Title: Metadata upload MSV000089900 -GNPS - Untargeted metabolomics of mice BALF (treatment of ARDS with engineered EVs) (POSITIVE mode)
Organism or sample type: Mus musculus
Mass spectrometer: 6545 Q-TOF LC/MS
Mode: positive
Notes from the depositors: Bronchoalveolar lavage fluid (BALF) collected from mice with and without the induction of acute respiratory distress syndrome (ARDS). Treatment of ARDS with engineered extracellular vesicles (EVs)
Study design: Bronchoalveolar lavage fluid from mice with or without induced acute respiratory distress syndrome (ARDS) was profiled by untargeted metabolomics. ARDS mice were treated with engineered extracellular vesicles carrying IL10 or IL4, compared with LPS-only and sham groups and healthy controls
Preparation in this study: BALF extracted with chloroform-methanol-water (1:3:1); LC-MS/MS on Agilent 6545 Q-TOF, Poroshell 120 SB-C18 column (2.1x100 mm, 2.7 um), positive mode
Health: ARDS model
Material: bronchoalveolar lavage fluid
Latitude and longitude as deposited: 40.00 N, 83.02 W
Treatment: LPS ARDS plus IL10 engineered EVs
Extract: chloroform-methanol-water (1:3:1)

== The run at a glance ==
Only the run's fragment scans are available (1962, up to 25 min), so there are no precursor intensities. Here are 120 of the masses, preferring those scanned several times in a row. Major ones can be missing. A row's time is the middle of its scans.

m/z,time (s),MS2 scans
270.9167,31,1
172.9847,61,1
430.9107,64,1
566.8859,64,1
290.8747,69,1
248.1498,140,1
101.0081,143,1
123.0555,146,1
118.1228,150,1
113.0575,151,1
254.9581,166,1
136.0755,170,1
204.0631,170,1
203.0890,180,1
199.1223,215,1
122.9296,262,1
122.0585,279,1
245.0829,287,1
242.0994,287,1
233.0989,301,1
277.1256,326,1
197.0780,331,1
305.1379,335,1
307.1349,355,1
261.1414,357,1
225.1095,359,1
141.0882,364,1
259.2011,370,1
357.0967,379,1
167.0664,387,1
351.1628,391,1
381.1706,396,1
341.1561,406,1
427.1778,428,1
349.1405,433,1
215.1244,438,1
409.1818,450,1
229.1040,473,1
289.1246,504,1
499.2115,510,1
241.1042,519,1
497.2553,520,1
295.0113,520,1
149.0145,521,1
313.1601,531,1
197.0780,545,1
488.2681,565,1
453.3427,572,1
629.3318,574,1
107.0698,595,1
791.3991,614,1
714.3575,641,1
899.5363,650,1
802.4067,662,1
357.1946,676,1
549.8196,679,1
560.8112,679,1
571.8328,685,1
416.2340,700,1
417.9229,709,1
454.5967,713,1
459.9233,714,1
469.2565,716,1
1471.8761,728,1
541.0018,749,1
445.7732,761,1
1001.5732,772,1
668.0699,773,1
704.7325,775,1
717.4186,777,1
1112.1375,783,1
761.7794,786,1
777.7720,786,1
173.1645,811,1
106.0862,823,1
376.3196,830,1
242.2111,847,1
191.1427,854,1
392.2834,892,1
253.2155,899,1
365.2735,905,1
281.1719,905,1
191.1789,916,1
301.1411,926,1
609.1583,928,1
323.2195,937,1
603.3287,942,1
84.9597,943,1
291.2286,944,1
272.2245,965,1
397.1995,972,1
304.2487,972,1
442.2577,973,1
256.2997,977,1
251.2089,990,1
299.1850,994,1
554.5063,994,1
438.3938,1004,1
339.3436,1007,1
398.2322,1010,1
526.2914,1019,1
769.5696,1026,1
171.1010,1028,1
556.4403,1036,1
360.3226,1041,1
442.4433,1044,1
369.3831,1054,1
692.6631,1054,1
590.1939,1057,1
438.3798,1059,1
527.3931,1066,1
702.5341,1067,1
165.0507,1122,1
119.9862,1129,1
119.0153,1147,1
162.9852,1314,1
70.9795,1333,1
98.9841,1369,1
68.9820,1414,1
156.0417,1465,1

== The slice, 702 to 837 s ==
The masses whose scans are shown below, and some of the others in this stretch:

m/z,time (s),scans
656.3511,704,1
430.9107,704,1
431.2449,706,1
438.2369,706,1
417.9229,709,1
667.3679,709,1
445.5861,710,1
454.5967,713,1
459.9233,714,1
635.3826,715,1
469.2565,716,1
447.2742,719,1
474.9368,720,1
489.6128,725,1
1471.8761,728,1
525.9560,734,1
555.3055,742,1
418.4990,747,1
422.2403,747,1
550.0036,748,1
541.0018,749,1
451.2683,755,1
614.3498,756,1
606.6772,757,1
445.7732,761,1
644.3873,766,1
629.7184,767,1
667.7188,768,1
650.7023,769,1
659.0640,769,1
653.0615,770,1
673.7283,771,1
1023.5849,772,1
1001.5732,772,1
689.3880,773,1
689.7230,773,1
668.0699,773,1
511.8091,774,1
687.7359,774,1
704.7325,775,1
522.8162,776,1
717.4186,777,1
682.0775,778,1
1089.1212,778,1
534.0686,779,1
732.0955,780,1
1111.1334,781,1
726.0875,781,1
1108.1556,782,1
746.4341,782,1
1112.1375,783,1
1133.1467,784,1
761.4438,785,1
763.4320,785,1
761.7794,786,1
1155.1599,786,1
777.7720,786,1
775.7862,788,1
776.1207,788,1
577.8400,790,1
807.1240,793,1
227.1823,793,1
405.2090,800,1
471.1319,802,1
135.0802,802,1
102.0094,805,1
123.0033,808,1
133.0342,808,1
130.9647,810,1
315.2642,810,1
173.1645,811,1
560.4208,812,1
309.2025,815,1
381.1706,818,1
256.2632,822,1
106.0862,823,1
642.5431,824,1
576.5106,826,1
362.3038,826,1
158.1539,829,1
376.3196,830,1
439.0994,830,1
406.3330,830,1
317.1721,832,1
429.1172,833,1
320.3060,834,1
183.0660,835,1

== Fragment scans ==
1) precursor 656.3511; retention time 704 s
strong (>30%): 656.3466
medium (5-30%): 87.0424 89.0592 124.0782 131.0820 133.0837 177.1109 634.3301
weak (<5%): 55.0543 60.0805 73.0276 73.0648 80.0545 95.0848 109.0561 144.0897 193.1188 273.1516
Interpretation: No confident match or formula.

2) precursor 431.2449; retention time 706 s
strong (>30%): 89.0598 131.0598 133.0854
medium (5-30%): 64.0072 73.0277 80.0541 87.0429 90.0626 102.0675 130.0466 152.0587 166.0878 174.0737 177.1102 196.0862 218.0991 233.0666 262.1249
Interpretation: Unknown.

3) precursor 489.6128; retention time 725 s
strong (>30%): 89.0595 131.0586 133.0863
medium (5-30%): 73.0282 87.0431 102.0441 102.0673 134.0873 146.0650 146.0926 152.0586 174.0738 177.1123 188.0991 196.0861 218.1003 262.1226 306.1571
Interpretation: Unassigned.

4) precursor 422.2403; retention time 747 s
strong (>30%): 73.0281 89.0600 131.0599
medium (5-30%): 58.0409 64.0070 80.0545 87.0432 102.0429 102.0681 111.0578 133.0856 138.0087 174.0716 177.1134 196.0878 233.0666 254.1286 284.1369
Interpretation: Unassigned.

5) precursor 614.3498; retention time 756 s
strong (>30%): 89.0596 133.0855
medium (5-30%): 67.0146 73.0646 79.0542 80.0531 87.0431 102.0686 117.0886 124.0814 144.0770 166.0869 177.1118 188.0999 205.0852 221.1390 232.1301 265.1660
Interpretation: No annotation.

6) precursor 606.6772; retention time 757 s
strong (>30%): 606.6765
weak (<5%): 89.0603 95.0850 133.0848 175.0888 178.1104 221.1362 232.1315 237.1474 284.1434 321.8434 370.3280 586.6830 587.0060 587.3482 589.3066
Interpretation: Unknown.

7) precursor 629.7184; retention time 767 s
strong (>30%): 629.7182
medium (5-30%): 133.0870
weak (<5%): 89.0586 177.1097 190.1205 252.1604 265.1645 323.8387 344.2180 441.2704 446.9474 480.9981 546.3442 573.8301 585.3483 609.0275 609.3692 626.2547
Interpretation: No annotation.

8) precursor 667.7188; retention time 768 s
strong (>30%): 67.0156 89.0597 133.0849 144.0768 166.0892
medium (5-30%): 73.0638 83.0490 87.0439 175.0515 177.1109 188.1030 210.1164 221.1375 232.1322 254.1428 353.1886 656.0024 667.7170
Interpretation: Unassigned.

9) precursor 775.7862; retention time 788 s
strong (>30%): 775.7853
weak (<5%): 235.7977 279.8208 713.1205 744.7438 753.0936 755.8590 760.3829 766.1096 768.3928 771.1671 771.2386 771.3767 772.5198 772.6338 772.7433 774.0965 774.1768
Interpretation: Neutral losses: CH5N to 744.7438.

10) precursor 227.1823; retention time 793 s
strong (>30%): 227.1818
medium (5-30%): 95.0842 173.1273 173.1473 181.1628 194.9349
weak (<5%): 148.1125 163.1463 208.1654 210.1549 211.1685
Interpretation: Neutral losses: NH3 to 210.1549.

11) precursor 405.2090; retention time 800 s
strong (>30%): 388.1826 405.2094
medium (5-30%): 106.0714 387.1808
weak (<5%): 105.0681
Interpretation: Tentative composition C22H30NO6+. The selected precursor is its M+1 isotope peak.

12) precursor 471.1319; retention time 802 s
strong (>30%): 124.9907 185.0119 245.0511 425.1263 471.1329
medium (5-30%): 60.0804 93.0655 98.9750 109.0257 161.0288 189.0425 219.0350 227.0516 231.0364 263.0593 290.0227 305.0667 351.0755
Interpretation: Neutral losses: CH2O2 to 425.1263.

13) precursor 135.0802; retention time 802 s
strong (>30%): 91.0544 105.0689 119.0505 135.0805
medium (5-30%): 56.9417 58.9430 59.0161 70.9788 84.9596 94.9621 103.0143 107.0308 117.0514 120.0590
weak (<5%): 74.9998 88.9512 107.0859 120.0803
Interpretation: C9H11O+; most likely C9H10O as [M+H]+. No structure assigned.

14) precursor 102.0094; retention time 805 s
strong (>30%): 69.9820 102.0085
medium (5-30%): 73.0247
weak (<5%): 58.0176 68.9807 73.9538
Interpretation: Reads as inorganic or metal-containing ion. This scan alone may not settle the call.

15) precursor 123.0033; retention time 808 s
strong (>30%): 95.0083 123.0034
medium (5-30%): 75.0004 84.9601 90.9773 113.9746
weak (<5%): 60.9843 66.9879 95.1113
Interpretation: Reads as inorganic or metal-containing ion. This scan alone may not settle the call.

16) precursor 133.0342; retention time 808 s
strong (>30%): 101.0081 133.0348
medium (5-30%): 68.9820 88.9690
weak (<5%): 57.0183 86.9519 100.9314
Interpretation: Probably not a sample metabolite as such: magnesium adduct ion, MgC3H9O4+. This scan alone may not settle the call.

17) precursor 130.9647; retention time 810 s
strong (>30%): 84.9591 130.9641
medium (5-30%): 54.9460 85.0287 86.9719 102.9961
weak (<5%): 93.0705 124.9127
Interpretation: Reads as inorganic or metal-containing ion. This scan alone may not settle the call.

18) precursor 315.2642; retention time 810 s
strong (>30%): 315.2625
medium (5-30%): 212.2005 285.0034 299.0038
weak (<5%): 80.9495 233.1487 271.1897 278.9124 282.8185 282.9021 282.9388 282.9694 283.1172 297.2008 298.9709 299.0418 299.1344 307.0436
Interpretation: Tentative composition C20H36NaO+. This ion alone may not settle the call.

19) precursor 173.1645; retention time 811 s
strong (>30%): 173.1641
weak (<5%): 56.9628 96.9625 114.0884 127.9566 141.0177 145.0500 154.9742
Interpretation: Tentative composition C9H21N2O+. This scan alone may not settle the call.

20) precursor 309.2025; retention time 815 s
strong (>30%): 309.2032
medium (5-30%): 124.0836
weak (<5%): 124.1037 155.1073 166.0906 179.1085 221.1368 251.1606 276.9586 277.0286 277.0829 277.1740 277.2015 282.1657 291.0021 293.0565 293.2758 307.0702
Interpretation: The ion at 155.1073 would be the monomer if this is a proton-bound dimer. Neutral losses: CH4O to 277.1740.

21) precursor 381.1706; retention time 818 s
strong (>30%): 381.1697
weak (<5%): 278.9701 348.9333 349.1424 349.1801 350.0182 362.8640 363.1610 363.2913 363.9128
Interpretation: Neutral losses: H2O to 363.1610, CH4O to 349.1424.

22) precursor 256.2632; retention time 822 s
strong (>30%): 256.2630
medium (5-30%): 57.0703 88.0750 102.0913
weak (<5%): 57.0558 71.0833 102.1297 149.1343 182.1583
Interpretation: [M+H]+ of C16H33NO; a weak lead is 4-Dodecylmorpholine, CCCCCCCCCCCCN1CCOCC1 or something close to it. Class: Organonitrogen compounds.
Annotated peaks:
  57.0703 C4H9+
  88.0750 C4H10NO+
  102.0913 C5H12NO+
  256.2630 C16H34NO+ precursor

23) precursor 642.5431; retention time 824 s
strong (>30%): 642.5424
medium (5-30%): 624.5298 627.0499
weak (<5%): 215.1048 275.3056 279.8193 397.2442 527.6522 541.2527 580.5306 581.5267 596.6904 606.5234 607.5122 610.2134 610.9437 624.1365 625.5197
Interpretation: Neutral losses: H2O to 624.5298, 2 H2O to 606.5234.

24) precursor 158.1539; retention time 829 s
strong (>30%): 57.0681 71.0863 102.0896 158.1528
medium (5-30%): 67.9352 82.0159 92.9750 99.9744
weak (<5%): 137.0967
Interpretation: C9H20NO+; most likely C9H19NO as [M+H]+. No structure assigned. This scan alone may not settle the call.
Annotated peaks:
  71.0863 C5H11+ (loss of C4H9NO)
  102.0896 C5H12NO+ (loss of C4H8)
  158.1528 C9H20NO+ precursor

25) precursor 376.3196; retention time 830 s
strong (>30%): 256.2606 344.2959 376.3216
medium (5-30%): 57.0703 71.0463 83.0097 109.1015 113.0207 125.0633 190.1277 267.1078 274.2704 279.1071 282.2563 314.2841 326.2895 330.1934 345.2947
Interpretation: Tentative composition C24H42NO2+.
Annotated peaks:
  57.0703 C4H9+
  109.1015 C8H13+
  256.2606 C16H34NO+
  274.2704 C16H36NO2+
  314.2841 C22H36N+ (loss of C2H6O2)
  344.2959 C23H38NO+ (loss of CH4O)
  376.3216 C24H42NO2+ precursor

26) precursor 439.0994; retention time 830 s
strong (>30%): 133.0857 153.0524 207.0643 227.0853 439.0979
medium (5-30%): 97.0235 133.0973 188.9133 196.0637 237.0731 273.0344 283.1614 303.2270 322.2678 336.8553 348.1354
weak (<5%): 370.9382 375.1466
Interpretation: Tentative composition C21H20NaO9+.
Annotated peaks:
  133.0857 C6H13O3+
  153.0524 C6H10NaO3+
  207.0643 C11H11O4+
  227.0853 C18H11+
  273.0344 C12H10NaO6+
  439.0979 C21H20NaO9+ precursor

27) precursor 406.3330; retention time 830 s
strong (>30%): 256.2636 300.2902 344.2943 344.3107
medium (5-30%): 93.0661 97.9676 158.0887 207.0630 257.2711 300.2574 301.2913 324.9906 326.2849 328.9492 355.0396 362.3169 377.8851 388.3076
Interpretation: Formula candidates: C25H44NO3+ 0.31.

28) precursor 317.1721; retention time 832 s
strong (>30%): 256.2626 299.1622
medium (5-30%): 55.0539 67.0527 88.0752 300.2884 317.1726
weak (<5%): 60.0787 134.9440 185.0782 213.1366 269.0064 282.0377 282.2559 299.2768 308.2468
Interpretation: Tentative composition C17H26NaO4+. This ion alone may not settle the call. Much of the strong signal is not assigned to this ion.

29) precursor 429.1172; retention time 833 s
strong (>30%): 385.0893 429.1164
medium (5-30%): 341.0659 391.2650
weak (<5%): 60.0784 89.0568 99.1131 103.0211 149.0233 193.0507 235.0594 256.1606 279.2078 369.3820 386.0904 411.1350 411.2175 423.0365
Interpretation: [M+H]+ of C22H20O9; a weak lead is O=C1OCCOCCOC(=O)c2ccc(cc2)C(=O)OCCOC(=O)c2ccc1cc2 or something close to it. This scan alone may not settle the call.
Annotated peaks:
  149.0233 C8H5O3+
  235.0594 C12H11O5+
  341.0659 C18H13O7+ (loss of C4H8O2)
  385.0893 C20H17O8+ (loss of C2H4O)
  429.1164 C22H21O9+ precursor
Structure candidates for C22H20O9 [M+H]+, most likely first:
  O=C1OCCOCCOC(=O)c2ccc(cc2)C(=O)OCCOC(=O)c2ccc1cc2 0.29
  O=C1OCCOCCOC(=O)c2cccc(c2)C(=O)OCCOC(=O)c2cccc1c2 0.13
  O=C1OCCOCCOC(=O)c2ccccc2C(=O)OCCOC(=O)c2ccccc21 0.03
  none of these 0.55

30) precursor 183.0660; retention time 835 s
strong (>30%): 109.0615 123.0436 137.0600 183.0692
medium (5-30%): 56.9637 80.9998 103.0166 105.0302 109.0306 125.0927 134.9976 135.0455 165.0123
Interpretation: Neutral losses: CH2O2 to 137.0600, C2H4O2 to 123.0436.

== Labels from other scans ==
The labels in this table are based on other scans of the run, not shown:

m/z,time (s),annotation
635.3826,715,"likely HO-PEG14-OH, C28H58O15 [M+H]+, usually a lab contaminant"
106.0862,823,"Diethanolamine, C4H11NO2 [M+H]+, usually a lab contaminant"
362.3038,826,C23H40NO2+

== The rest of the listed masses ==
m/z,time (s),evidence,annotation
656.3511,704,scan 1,unknown
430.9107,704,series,"probably an ethoxylated polymer, in a series 44.026 Da apart in neutral mass"
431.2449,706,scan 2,unknown
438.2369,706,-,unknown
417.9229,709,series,"probably an ethoxylated polymer, in a series 44.026 Da apart in neutral mass"
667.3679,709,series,"probably an ethoxylated polymer, in a series 44.026 Da apart in neutral mass"
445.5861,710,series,"probably an ethoxylated polymer, in a series 44.026 Da apart in neutral mass"
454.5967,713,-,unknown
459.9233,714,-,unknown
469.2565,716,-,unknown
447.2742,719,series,"probably an ethoxylated polymer, in a series 44.026 Da apart in neutral mass"
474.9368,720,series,"probably an ethoxylated polymer, in a series 44.026 Da apart in neutral mass"
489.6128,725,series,"probably an ethoxylated polymer, in a series 44.026 Da apart in neutral mass"
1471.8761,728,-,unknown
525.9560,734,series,"probably an ethoxylated polymer, in a series 44.026 Da apart in neutral mass"
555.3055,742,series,"probably an ethoxylated polymer, in a series 44.026 Da apart in neutral mass"
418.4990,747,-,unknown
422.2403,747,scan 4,unknown
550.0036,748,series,"probably an ethoxylated polymer, in a series 44.026 Da apart in neutral mass"
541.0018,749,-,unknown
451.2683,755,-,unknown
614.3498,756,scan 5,unknown
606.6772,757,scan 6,unknown
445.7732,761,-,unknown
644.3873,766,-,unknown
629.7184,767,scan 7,unknown
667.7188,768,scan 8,unknown
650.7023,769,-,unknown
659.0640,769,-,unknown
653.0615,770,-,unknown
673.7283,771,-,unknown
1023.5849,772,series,"probably an ethoxylated polymer, in a series 44.026 Da apart in neutral mass"
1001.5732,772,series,"probably an ethoxylated polymer, in a series 44.026 Da apart in neutral mass"
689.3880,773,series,"probably an ethoxylated polymer, in a series 44.026 Da apart in neutral mass"
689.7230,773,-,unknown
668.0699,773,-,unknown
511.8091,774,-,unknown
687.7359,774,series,"probably an ethoxylated polymer, in a series 44.026 Da apart in neutral mass"
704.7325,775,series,"probably an ethoxylated polymer, in a series 44.026 Da apart in neutral mass"
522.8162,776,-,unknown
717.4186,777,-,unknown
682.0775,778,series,"probably an ethoxylated polymer, in a series 44.026 Da apart in neutral mass"
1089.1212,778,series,"probably an ethoxylated polymer, in a series 44.026 Da apart in neutral mass"
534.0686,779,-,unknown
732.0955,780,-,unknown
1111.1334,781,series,"probably an ethoxylated polymer, in a series 44.026 Da apart in neutral mass"
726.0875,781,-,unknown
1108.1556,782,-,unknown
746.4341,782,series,"probably an ethoxylated polymer, in a series 44.026 Da apart in neutral mass"
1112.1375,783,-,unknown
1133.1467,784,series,"probably an ethoxylated polymer, in a series 44.026 Da apart in neutral mass"
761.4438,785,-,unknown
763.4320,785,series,"probably an ethoxylated polymer, in a series 44.026 Da apart in neutral mass"
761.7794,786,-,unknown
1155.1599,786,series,"probably an ethoxylated polymer, in a series 44.026 Da apart in neutral mass"
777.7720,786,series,"probably an ethoxylated polymer, in a series 44.026 Da apart in neutral mass"
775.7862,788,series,"probably an ethoxylated polymer, in a series 44.026 Da apart in neutral mass"
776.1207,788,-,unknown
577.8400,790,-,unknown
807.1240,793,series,"probably an ethoxylated polymer, in a series 44.026 Da apart in neutral mass"
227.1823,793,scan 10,unknown
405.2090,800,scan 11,perhaps an isotope peak of C22H30NO6+
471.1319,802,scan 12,unknown
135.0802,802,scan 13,probably C9H10O [M+H]+
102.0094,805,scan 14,probably an inorganic or metal-containing ion
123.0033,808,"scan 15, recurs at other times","probably an inorganic or metal-containing ion (perhaps background, or a peak's tail)"
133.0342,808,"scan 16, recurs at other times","probably a magnesium adduct ion (perhaps background, or a peak's tail)"
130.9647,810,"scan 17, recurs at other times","probably an inorganic or metal-containing ion (perhaps background, or a peak's tail)"
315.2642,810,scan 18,tentatively C20H36NaO+
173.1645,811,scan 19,tentatively C9H21N2O+
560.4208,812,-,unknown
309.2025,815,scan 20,unknown
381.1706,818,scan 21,unknown
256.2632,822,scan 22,"tentatively 4-Dodecylmorpholine or an isomer, C16H33NO [M+H]+, usually a lab contaminant"
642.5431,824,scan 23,unknown
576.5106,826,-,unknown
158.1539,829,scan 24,probably C9H19NO [M+H]+
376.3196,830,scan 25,tentatively C24H42NO2+
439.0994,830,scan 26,tentatively C21H20NaO9+
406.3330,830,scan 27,unknown
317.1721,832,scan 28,tentatively C17H26NaO4+ (the spectrum may be mixed)
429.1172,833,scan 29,"tentatively O=C1OCCOCCOC(=O)c2ccc(cc2)C(=O)OCCOC(=O)c2ccc1cc2 or an isomer, C22H20O9 [M+H]+, usually a lab contaminant"
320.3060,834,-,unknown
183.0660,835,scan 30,unknown